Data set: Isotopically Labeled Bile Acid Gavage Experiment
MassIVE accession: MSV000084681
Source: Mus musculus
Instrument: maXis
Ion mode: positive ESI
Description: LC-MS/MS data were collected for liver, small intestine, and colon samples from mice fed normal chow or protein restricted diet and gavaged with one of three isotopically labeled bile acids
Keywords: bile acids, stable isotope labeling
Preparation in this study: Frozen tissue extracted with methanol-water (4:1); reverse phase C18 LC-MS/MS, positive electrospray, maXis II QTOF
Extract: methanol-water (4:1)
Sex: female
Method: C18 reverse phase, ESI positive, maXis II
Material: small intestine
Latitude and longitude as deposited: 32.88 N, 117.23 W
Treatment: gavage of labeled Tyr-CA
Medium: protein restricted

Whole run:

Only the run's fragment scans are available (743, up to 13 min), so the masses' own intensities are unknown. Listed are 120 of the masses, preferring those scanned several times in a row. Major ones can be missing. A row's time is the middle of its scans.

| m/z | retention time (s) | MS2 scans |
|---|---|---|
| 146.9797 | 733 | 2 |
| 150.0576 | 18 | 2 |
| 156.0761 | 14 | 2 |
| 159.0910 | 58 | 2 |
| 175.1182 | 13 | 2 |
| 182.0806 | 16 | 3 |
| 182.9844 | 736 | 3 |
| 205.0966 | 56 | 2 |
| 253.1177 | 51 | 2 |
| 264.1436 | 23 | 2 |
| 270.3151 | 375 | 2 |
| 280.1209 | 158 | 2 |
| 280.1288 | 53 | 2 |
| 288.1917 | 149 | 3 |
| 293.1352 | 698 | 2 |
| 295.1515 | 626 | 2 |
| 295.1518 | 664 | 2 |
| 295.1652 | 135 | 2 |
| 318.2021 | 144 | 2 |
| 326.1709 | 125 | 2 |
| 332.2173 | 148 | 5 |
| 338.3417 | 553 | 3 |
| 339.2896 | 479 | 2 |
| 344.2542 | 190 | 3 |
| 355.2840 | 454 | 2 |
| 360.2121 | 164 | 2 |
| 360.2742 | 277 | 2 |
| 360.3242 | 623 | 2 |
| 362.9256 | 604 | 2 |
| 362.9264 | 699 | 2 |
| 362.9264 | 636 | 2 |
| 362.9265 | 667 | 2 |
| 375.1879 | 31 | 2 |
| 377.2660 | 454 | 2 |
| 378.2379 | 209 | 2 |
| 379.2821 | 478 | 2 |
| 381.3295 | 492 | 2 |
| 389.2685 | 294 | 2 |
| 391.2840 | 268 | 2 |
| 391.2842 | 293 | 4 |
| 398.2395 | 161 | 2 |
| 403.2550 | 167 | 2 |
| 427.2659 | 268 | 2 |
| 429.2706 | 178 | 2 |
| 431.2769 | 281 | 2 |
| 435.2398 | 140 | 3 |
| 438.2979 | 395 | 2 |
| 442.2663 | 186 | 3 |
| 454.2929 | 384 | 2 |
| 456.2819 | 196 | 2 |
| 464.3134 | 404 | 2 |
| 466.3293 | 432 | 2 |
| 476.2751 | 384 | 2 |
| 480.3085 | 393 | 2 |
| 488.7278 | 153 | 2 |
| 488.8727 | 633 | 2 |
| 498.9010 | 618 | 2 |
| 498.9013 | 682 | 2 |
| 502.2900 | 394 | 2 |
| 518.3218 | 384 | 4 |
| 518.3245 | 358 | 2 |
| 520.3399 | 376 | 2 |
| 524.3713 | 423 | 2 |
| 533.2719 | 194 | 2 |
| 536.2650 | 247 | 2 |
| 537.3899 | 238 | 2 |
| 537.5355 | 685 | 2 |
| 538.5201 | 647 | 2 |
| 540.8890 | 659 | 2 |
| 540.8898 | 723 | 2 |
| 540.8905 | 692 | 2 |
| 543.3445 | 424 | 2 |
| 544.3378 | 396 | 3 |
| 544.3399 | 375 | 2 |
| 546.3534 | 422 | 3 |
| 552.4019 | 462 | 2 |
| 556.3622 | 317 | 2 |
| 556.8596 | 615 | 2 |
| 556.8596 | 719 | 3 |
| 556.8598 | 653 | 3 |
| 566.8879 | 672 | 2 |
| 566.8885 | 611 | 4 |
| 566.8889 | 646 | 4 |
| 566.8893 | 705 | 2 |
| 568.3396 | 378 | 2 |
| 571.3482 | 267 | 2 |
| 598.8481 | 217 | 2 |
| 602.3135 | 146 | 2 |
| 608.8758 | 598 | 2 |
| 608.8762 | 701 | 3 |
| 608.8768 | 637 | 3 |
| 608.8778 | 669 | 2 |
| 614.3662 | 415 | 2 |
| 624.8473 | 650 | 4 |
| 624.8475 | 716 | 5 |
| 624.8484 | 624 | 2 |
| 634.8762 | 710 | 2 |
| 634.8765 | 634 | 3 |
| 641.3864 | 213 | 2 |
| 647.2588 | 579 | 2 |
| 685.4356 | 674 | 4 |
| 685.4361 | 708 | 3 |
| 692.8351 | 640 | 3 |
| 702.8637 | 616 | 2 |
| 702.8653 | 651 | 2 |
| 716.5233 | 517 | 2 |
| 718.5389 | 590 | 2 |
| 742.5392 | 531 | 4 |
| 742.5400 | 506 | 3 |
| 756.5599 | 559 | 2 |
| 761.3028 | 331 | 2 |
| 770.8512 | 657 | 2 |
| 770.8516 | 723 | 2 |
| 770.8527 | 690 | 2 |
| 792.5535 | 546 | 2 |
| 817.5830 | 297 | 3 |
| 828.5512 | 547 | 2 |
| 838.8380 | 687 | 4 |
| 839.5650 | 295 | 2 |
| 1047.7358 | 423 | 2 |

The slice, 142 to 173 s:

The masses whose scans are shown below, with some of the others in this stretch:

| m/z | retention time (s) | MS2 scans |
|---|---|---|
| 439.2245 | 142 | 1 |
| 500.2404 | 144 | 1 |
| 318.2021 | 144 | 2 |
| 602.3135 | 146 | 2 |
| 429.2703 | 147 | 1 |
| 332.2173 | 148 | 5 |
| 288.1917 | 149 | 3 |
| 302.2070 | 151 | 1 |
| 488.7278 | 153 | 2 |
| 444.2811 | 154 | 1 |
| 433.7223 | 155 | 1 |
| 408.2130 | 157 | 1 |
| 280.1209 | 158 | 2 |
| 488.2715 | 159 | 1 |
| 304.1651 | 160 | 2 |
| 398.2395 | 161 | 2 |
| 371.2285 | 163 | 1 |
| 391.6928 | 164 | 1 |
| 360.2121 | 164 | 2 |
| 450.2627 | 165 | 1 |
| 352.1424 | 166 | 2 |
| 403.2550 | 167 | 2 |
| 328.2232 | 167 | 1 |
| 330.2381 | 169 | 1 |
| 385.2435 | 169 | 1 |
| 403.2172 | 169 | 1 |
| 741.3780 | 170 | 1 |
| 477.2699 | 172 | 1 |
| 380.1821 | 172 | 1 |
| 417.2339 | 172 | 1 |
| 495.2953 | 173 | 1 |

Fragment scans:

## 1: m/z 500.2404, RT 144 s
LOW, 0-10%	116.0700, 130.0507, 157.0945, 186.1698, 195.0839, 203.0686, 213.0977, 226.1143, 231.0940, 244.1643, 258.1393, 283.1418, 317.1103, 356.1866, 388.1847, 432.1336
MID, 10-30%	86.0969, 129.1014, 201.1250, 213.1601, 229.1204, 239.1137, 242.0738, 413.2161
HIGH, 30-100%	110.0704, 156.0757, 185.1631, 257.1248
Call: By mass alone: 156.0757 C6H10N3O2+, 110.0704 C5H8N3+. Commonly read as 110.0704 (histidine immonium), though other structures fit.

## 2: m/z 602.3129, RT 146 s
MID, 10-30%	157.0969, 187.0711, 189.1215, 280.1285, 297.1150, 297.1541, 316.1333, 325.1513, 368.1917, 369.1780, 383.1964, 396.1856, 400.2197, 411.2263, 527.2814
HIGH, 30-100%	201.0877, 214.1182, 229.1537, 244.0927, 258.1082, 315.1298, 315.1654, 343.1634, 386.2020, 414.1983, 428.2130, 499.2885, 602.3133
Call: Ion C25H44N7O10+, likely [M+H]+ of C25H43N7O10; structure open. Class: Polypeptides.
Peaks: 157.0969 C7H13N2O2+ | 201.0877 C9H9N6+ | 214.1182 C9H16N3O3+ | 229.1537 C11H21N2O3+ | 297.1150 C7H17N6O7+ | 315.1654 C13H23N4O5+ | 368.1917 C16H26N5O5+ | 369.1780 C18H27NO7+• | 383.1964 C22H27N2O4+ | 400.2197 C19H32N2O7+• | 428.2130 C18H30N5O7+ | 527.2814 C23H39N6O8+ | 602.3133 precursor

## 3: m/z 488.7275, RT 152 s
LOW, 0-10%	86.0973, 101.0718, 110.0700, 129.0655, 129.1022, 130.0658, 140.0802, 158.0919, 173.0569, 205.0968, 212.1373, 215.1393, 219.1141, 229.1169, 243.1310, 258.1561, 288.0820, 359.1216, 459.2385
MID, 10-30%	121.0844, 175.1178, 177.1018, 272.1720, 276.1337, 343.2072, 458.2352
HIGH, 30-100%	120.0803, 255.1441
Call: By mass alone: 158.0919 C6H12N3O2+, 129.1022 C6H13N2O+, 129.0655 C5H9N2O2+, 120.0803 C8H10N+. Commonly read as 120.0803 (phenylalanine immonium), though other structures fit.

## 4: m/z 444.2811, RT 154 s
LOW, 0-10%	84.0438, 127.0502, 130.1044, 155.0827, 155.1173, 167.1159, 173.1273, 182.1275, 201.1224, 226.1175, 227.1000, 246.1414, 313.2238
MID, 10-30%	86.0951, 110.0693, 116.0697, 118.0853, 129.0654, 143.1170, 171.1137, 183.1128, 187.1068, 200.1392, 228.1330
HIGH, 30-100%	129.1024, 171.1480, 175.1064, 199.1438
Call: Ion C20H38N5O6+, likely [M+H]+ of C20H37N5O6; structure open.
Possible structures for C20H37N5O6 [M+H]+ (probability): CC(NC(=O)C(NC(=O)C(N)C(C)C)C(C)C)C(=O)NCC(=O)NC(C(=O)O)C(C)C (in silico): 0.19 | not listed: 0.81
Peaks: 84.0438 C4H6NO+ | 86.0951 C5H12N+ | 116.0697 C5H10NO2+ | 118.0853 C5H12NO2+ | 127.0502 C5H7N2O2+ | 129.0654 C5H9N2O2+ | 129.1024 C6H13N2O+ | 143.1170 C7H15N2O+ | 155.1173 C8H15N2O+ | 171.1480 C9H19N2O+ | 173.1273 C8H17N2O2+ | 175.1064 C7H15N2O3+ | 182.1275 C9H16N3O+ | 183.1128 C9H15N2O2+ | 187.1068 C8H15N2O3+ | 199.1438 C10H19N2O2+ | 200.1392 C9H18N3O2+ | 201.1224 C9H17N2O3+ | 226.1175 C10H16N3O3+ | 228.1330 C10H18N3O3+

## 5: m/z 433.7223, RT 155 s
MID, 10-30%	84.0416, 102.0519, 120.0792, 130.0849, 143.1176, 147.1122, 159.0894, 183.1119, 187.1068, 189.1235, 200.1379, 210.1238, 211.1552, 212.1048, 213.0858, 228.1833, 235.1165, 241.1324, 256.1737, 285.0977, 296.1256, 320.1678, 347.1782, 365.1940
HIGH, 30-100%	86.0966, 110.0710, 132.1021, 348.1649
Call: By mass alone: 147.1122 C6H15N2O2+, 143.1176 C7H15N2O+, 110.0710 C5H8N3+, 86.0966 C5H12N+. Commonly read as 110.0710 (histidine immonium), 86.0966 (leucine or isoleucine immonium), though other structures fit.

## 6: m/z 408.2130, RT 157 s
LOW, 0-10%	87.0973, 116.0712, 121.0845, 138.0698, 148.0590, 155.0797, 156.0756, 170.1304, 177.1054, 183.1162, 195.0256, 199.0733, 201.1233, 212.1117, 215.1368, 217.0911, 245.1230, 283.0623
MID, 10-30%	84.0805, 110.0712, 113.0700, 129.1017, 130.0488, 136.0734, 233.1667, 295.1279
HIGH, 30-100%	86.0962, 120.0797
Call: Best ion formula, uncertain: C20H30N3O6+.
Possible structures for C20H29N3O6 [M+H]+ (probability): Leu-Phe-Glu, CC(C)CC(N)C(=O)NC(Cc1ccccc1)C(=O)NC(CCC(=O)O)C(=O)O: 0.21 | Phe-Leu-Glu, CC(C)CC(NC(=O)C(N)Cc1ccccc1)C(=O)NC(CCC(=O)O)C(=O)O: 0.16 | Phe-Ile-Glu, CCC(C)C(NC(=O)C(N)Cc1ccccc1)C(=O)NC(CCC(=O)O)C(=O)O: 0.09 | Ile-Phe-Glu, CCC(C)C(N)C(=O)NC(Cc1ccccc1)C(=O)NC(CCC(=O)O)C(=O)O: 0.06 | not listed: 0.48
Peaks: 84.0805 C5H10N+ | 86.0962 C5H12N+ | 110.0712 C5H8N3+ | 113.0700 C5H9N2O+ | 120.0797 C8H10N+ | 129.1017 C6H13N2O+ | 130.0488 C5H8NO3+ | 148.0590 C5H10NO4+ | 156.0756 C6H10N3O2+ | 183.1162 C14H15+ | 201.1233 C9H17N2O3+ | 212.1117 C7H18NO6+ | 295.1279 C14H19N2O5+

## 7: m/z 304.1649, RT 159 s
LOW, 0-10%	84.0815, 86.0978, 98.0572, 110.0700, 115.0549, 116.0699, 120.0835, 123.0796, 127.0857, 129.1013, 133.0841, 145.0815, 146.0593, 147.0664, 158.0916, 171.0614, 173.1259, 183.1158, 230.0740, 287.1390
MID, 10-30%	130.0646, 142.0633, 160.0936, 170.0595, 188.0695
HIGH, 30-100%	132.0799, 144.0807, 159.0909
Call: Likely tryptophylvaline, CC(C)C(NC(=O)C(N)Cc1c[nH]c2ccccc12)C(=O)O or a close isomer (C16H21N3O3, [M+H]+).
Peaks: 110.0700 C5H8N3+ | 116.0699 C5H10NO2+ | 129.1013 C6H13N2O+ | 130.0646 C9H8N+ | 132.0799 C9H10N+ | 144.0807 C10H10N+ | 146.0593 C9H8NO+ | 159.0909 C10H11N2+ | 170.0595 C11H8NO+ | 188.0695 C11H10NO2+

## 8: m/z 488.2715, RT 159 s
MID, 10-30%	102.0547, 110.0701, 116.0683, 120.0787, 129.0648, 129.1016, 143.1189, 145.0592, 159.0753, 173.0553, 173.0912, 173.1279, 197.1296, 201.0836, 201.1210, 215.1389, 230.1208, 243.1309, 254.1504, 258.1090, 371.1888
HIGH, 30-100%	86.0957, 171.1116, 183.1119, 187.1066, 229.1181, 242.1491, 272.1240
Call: Best ion formula, uncertain: C21H38N5O8+. The call may need more than this one scan.
Peaks: 86.0957 C5H12N+ | 102.0547 C4H8NO2+ | 110.0701 C5H8N3+ | 129.0648 C5H9N2O2+ | 129.1016 C6H13N2O+ | 159.0753 C6H11N2O3+ | 171.1116 C8H15N2O2+ | 173.0553 C6H9N2O4+ | 173.0912 C7H13N2O3+ | 173.1279 C8H17N2O2+ | 183.1119 C9H15N2O2+ | 187.1066 C8H15N2O3+ | 215.1389 C10H19N2O3+ | 229.1181 C10H17N2O4+ | 242.1491 C11H20N3O3+ | 243.1309 C9H17N5O3+• | 254.1504 C14H22O4+• | 258.1090 C12H18O6+• | 272.1240 C11H18N3O5+

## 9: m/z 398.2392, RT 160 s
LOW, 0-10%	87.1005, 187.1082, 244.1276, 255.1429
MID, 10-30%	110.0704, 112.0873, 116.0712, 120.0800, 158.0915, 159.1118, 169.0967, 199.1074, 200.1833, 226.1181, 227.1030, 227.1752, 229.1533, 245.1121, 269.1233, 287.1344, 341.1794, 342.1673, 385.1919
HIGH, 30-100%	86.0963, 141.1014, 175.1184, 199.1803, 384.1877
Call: By mass alone: 169.0967 C8H13N2O2+, 158.0915 C6H12N3O2+, 141.1014 C7H13N2O+, 120.0800 C8H10N+, 110.0704 C5H8N3+, 86.0963 C5H12N+. Commonly read as 110.0704 (histidine immonium), 86.0963 (leucine or isoleucine immonium), though other structures fit. Formula candidates: C18H32N5O5+, score 0.11.

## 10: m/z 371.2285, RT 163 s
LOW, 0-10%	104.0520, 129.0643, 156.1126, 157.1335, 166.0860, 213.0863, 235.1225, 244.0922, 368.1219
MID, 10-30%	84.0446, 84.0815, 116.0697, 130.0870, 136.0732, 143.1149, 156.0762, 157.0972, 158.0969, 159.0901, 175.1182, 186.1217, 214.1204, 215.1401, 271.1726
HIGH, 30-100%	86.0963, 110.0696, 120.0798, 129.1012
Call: Best ion formula, uncertain: C17H31N4O5+. The call may need more than this one scan.
Peaks: 84.0446 C4H6NO+ | 86.0963 C5H12N+ | 116.0697 C5H10NO2+ | 120.0798 C8H10N+ | 129.1012 C6H13N2O+ | 156.0762 C6H10N3O2+ | 156.1126 C7H14N3O+ | 157.0972 C7H13N2O2+ | 157.1335 C8H17N2O+ | 159.0901 C10H11N2+ | 166.0860 C9H12NO2+ | 175.1182 C6H15N4O2+ | 213.0863 C9H13N2O4+ | 244.0922 C9H14N3O5+

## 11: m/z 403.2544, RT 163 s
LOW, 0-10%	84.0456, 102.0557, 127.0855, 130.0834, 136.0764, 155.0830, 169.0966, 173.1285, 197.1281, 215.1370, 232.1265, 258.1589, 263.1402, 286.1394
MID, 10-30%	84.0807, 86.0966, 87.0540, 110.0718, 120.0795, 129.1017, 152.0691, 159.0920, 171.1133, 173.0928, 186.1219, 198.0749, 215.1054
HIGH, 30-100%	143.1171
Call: Best ion formula, uncertain: C18H35N4O6+. A better scan would help confirm this.
Peaks: 84.0807 C5H10N+ | 86.0966 C5H12N+ | 87.0540 C3H7N2O+ | 110.0718 C5H8N3+ | 120.0795 C8H10N+ | 127.0855 C6H11N2O+ | 129.1017 C6H13N2O+ | 143.1171 C7H15N2O+ | 159.0920 C10H11N2+ | 169.0966 C8H13N2O2+ | 173.1285 C8H17N2O2+ | 197.1281 C10H17N2O2+ | 198.0749 C9H12NO4+ | 215.1054 C14H15O2+ | 258.1589 C15H20N3O+ | 286.1394 C12H20N3O5+

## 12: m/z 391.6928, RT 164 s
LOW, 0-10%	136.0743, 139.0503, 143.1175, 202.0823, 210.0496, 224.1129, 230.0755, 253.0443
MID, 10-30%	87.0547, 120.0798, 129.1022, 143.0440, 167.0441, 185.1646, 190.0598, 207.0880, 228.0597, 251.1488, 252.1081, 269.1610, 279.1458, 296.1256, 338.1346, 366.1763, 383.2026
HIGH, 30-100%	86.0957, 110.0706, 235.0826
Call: By mass alone: 143.1175 C7H15N2O+, 143.0440 C5H7N2O3+, 129.1022 C6H13N2O+, 120.0798 C8H10N+, 110.0706 C5H8N3+, 87.0547 C3H7N2O+, 86.0957 C5H12N+. Commonly read as 120.0798 (phenylalanine immonium), 110.0706 (histidine immonium), 86.0957 (leucine or isoleucine immonium), though other structures fit.

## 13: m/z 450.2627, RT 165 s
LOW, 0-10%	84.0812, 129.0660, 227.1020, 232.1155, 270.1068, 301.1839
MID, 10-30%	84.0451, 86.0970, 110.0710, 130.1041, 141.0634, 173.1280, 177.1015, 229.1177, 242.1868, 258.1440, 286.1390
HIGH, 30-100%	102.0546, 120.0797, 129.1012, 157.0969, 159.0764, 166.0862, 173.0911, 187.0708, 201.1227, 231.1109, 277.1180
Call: Best ion formula, uncertain: C28H36NO4+. The call may need more than this one scan. Much of the strong signal is not assigned to this ion.

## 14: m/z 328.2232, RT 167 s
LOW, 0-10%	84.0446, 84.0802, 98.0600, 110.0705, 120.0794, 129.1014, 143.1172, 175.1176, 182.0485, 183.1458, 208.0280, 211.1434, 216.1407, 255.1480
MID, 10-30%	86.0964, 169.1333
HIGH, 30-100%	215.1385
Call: Ion C16H30N3O4+, likely [M+H]+ of C16H29N3O4; structure open.
Possible structures for C16H29N3O4 [M+H]+ (probability): Leu-Pro-Val, CC(C)CC(N)C(=O)N1CCCC1C(=O)NC(C(=O)O)C(C)C: 0.27 | Ile-Pro-Val, CCC(C)C(N)C(=O)N1CCCC1C(=O)NC(C(=O)O)C(C)C: 0.23 | not listed: 0.50
Peaks: 86.0964 C5H12N+ | 110.0705 C5H8N3+ | 129.1014 C6H13N2O+ | 143.1172 C7H15N2O+ | 169.1333 C9H17N2O+ | 211.1434 C11H19N2O2+ | 215.1385 C10H19N2O3+

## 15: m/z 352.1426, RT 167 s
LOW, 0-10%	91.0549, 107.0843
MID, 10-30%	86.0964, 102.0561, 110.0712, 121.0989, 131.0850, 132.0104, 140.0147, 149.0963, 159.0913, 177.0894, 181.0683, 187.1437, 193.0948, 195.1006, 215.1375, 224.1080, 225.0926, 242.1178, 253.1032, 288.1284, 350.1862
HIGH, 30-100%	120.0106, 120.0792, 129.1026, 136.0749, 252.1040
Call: Ion C14H26NO7S+, likely [M+H]+ of C14H25NO7S; structure open. A better scan would help confirm this.
Peaks: 86.0964 C5H12N+ | 91.0549 C7H7+ | 107.0843 C8H11+ | 120.0106 C3H6NO2S+ | 131.0850 C10H11+ | 132.0104 C4H6NO2S+ | 136.0749 C8H10NO+ | 149.0963 C10H13O+ | 177.0894 C11H13O2+ | 181.0683 C10H13OS+ | 195.1006 C11H15O3+ | 225.0926 C12H17O2S+ | 252.1040 C13H18NO2S+

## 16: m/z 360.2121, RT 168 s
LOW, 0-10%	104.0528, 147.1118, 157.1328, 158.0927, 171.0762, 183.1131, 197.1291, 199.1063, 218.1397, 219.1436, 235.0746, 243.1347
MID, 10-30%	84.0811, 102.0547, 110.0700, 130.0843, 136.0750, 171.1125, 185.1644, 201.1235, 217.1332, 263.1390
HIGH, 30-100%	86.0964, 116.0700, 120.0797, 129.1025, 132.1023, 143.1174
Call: Ion C16H30N3O6+, likely [M+H]+ of C16H29N3O6; structure open.
Peaks: 84.0811 C5H10N+ | 86.0964 C5H12N+ | 102.0547 C4H8NO2+ | 110.0700 C5H8N3+ | 116.0700 C5H10NO2+ | 120.0797 C8H10N+ | 129.1025 C6H13N2O+ | 132.1023 C6H14NO2+ | 136.0750 C8H10NO+ | 143.1174 C7H15N2O+ | 147.1118 C6H15N2O2+ | 157.1328 C8H17N2O+ | 171.0762 C7H11N2O3+ | 171.1125 C8H15N2O2+ | 183.1131 C9H15N2O2+ | 185.1644 C10H21N2O+ | 199.1063 C9H15N2O3+ | 201.1235 C9H17N2O3+ | 217.1332 C13H17N2O+ | 263.1390 C14H19N2O3+

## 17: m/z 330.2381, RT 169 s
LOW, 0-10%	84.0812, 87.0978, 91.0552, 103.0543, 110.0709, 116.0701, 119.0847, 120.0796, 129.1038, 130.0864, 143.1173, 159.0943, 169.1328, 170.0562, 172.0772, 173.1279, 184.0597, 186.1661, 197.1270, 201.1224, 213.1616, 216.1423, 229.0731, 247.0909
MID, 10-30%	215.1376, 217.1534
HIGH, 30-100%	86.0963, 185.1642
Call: [M+H]+ of C16H31N3O4; a weak lead is Ile-Val-Val, CCC(C)C(N)C(=O)NC(C(=O)NC(C(=O)O)C(C)C)C(C)C or something close to it.
Possible structures for C16H31N3O4 [M+H]+ (probability): Ile-Val-Val, CCC(C)C(N)C(=O)NC(C(=O)NC(C(=O)O)C(C)C)C(C)C: 0.20 | Leu-Val-Val, CC(C)CC(N)C(=O)NC(C(=O)NC(C(=O)O)C(C)C)C(C)C: 0.19 | Val-Leu-Val, CC(C)CC(NC(=O)C(N)C(C)C)C(=O)NC(C(=O)O)C(C)C: 0.03 | not listed: 0.58
Peaks: 84.0812 C5H10N+ | 86.0963 C5H12N+ | 110.0709 C5H8N3+ | 116.0701 C5H10NO2+ | 120.0796 C8H10N+ | 130.0864 C6H12NO2+ | 169.1328 C9H17N2O+ | 173.1279 C8H17N2O2+ | 185.1642 C10H21N2O+ | 201.1224 C9H17N2O3+ | 215.1376 C10H19N2O3+ | 217.1534 C10H21N2O3+

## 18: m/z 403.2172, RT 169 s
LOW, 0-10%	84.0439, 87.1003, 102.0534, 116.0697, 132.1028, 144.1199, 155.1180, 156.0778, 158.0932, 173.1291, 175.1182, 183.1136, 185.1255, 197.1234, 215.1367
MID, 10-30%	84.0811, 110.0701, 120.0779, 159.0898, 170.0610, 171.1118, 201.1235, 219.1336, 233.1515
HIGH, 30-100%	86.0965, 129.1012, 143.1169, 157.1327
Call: By mass alone: 157.1327 C8H17N2O+, 116.0697 C5H10NO2+, 86.0965 C5H12N+, 84.0811 C5H10N+, 84.0439 C4H6NO+. Commonly read as 86.0965 (leucine or isoleucine immonium), though other structures fit.

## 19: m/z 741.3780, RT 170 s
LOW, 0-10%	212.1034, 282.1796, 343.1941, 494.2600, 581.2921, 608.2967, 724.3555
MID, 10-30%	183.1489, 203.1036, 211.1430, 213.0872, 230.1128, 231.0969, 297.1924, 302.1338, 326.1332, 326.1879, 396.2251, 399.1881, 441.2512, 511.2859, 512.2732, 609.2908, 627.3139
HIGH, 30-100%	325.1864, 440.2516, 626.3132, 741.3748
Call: Ion C32H53N8O12+, likely [M+H]+ of C32H52N8O12; structure open.
Peaks: 183.1489 C10H19N2O+ | 203.1036 C9H11N6+ | 211.1430 C11H19N2O2+ | 230.1128 C9H16N3O4+ | 231.0969 C9H15N2O5+ | 282.1796 C14H24N3O3+ | 297.1924 C16H27NO4+• | 326.1332 C14H20N3O6+ | 343.1941 C14H31O9+ | 399.1881 C18H23N8O3+ | 440.2516 C25H34N3O4+ | 494.2600 C23H36N5O7+ | 512.2732 C28H38N3O6+ | 741.3748 precursor

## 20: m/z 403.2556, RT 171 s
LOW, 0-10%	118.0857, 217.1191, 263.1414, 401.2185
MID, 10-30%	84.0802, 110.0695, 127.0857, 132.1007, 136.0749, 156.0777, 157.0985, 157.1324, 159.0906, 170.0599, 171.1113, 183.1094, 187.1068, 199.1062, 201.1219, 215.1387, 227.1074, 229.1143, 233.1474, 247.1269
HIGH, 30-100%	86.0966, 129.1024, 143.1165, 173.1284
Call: Ion C18H35N4O6+, likely [M+H]+ of C18H34N4O6; structure open. A better scan would help confirm this.
Peaks: 84.0802 C5H10N+ | 86.0966 C5H12N+ | 118.0857 C5H12NO2+ | 127.0857 C6H11N2O+ | 129.1024 C6H13N2O+ | 132.1007 C6H14NO2+ | 136.0749 C8H10NO+ | 143.1165 C7H15N2O+ | 157.1324 C8H17N2O+ | 159.0906 C10H11N2+ | 170.0599 C11H8NO+ | 171.1113 C8H15N2O2+ | 173.1284 C8H17N2O2+ | 187.1068 C8H15N2O3+ | 199.1062 C9H15N2O3+ | 201.1219 C9H17N2O3+ | 215.1387 C10H19N2O3+ | 229.1143 C5H17N4O6+ | 247.1269 C10H19N2O5+

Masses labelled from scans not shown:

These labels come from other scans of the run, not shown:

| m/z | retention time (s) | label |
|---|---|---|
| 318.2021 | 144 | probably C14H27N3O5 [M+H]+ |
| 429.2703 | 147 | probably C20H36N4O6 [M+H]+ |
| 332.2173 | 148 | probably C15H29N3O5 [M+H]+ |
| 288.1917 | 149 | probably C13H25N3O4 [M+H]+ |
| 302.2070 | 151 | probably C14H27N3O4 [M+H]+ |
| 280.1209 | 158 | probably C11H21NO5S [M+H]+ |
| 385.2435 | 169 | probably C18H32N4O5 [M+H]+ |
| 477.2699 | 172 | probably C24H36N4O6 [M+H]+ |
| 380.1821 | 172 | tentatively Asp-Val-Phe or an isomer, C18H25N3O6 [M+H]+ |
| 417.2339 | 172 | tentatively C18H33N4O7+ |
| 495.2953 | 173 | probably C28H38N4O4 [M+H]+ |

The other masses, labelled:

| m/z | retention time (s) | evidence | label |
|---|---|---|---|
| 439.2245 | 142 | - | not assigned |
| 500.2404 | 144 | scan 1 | not assigned |
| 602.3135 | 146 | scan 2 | probably C25H43N7O10 [M+H]+ |
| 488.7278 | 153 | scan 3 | not assigned |
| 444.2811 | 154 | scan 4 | probably C20H37N5O6 [M+H]+ |
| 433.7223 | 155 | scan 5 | not assigned |
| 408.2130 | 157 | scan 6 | tentatively C20H30N3O6+ |
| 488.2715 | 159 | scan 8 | tentatively C21H38N5O8+ |
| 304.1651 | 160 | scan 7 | likely tryptophylvaline or an isomer, C16H21N3O3 [M+H]+ |
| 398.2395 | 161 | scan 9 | not assigned |
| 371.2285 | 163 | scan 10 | tentatively C17H31N4O5+ |
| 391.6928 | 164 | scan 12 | not assigned |
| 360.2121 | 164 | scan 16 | probably C16H29N3O6 [M+H]+ |
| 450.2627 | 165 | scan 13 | tentatively C28H36NO4+ (the spectrum may be mixed) |
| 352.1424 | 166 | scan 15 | probably C14H25NO7S [M+H]+ |
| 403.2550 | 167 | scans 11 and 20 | probably C18H34N4O6 [M+H]+ |
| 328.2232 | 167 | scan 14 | probably C16H29N3O4 [M+H]+ |
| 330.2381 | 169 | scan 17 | tentatively Ile-Val-Val or an isomer, C16H31N3O4 [M+H]+ |
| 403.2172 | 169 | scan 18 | not assigned |
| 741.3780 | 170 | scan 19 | probably C32H52N8O12 [M+H]+ |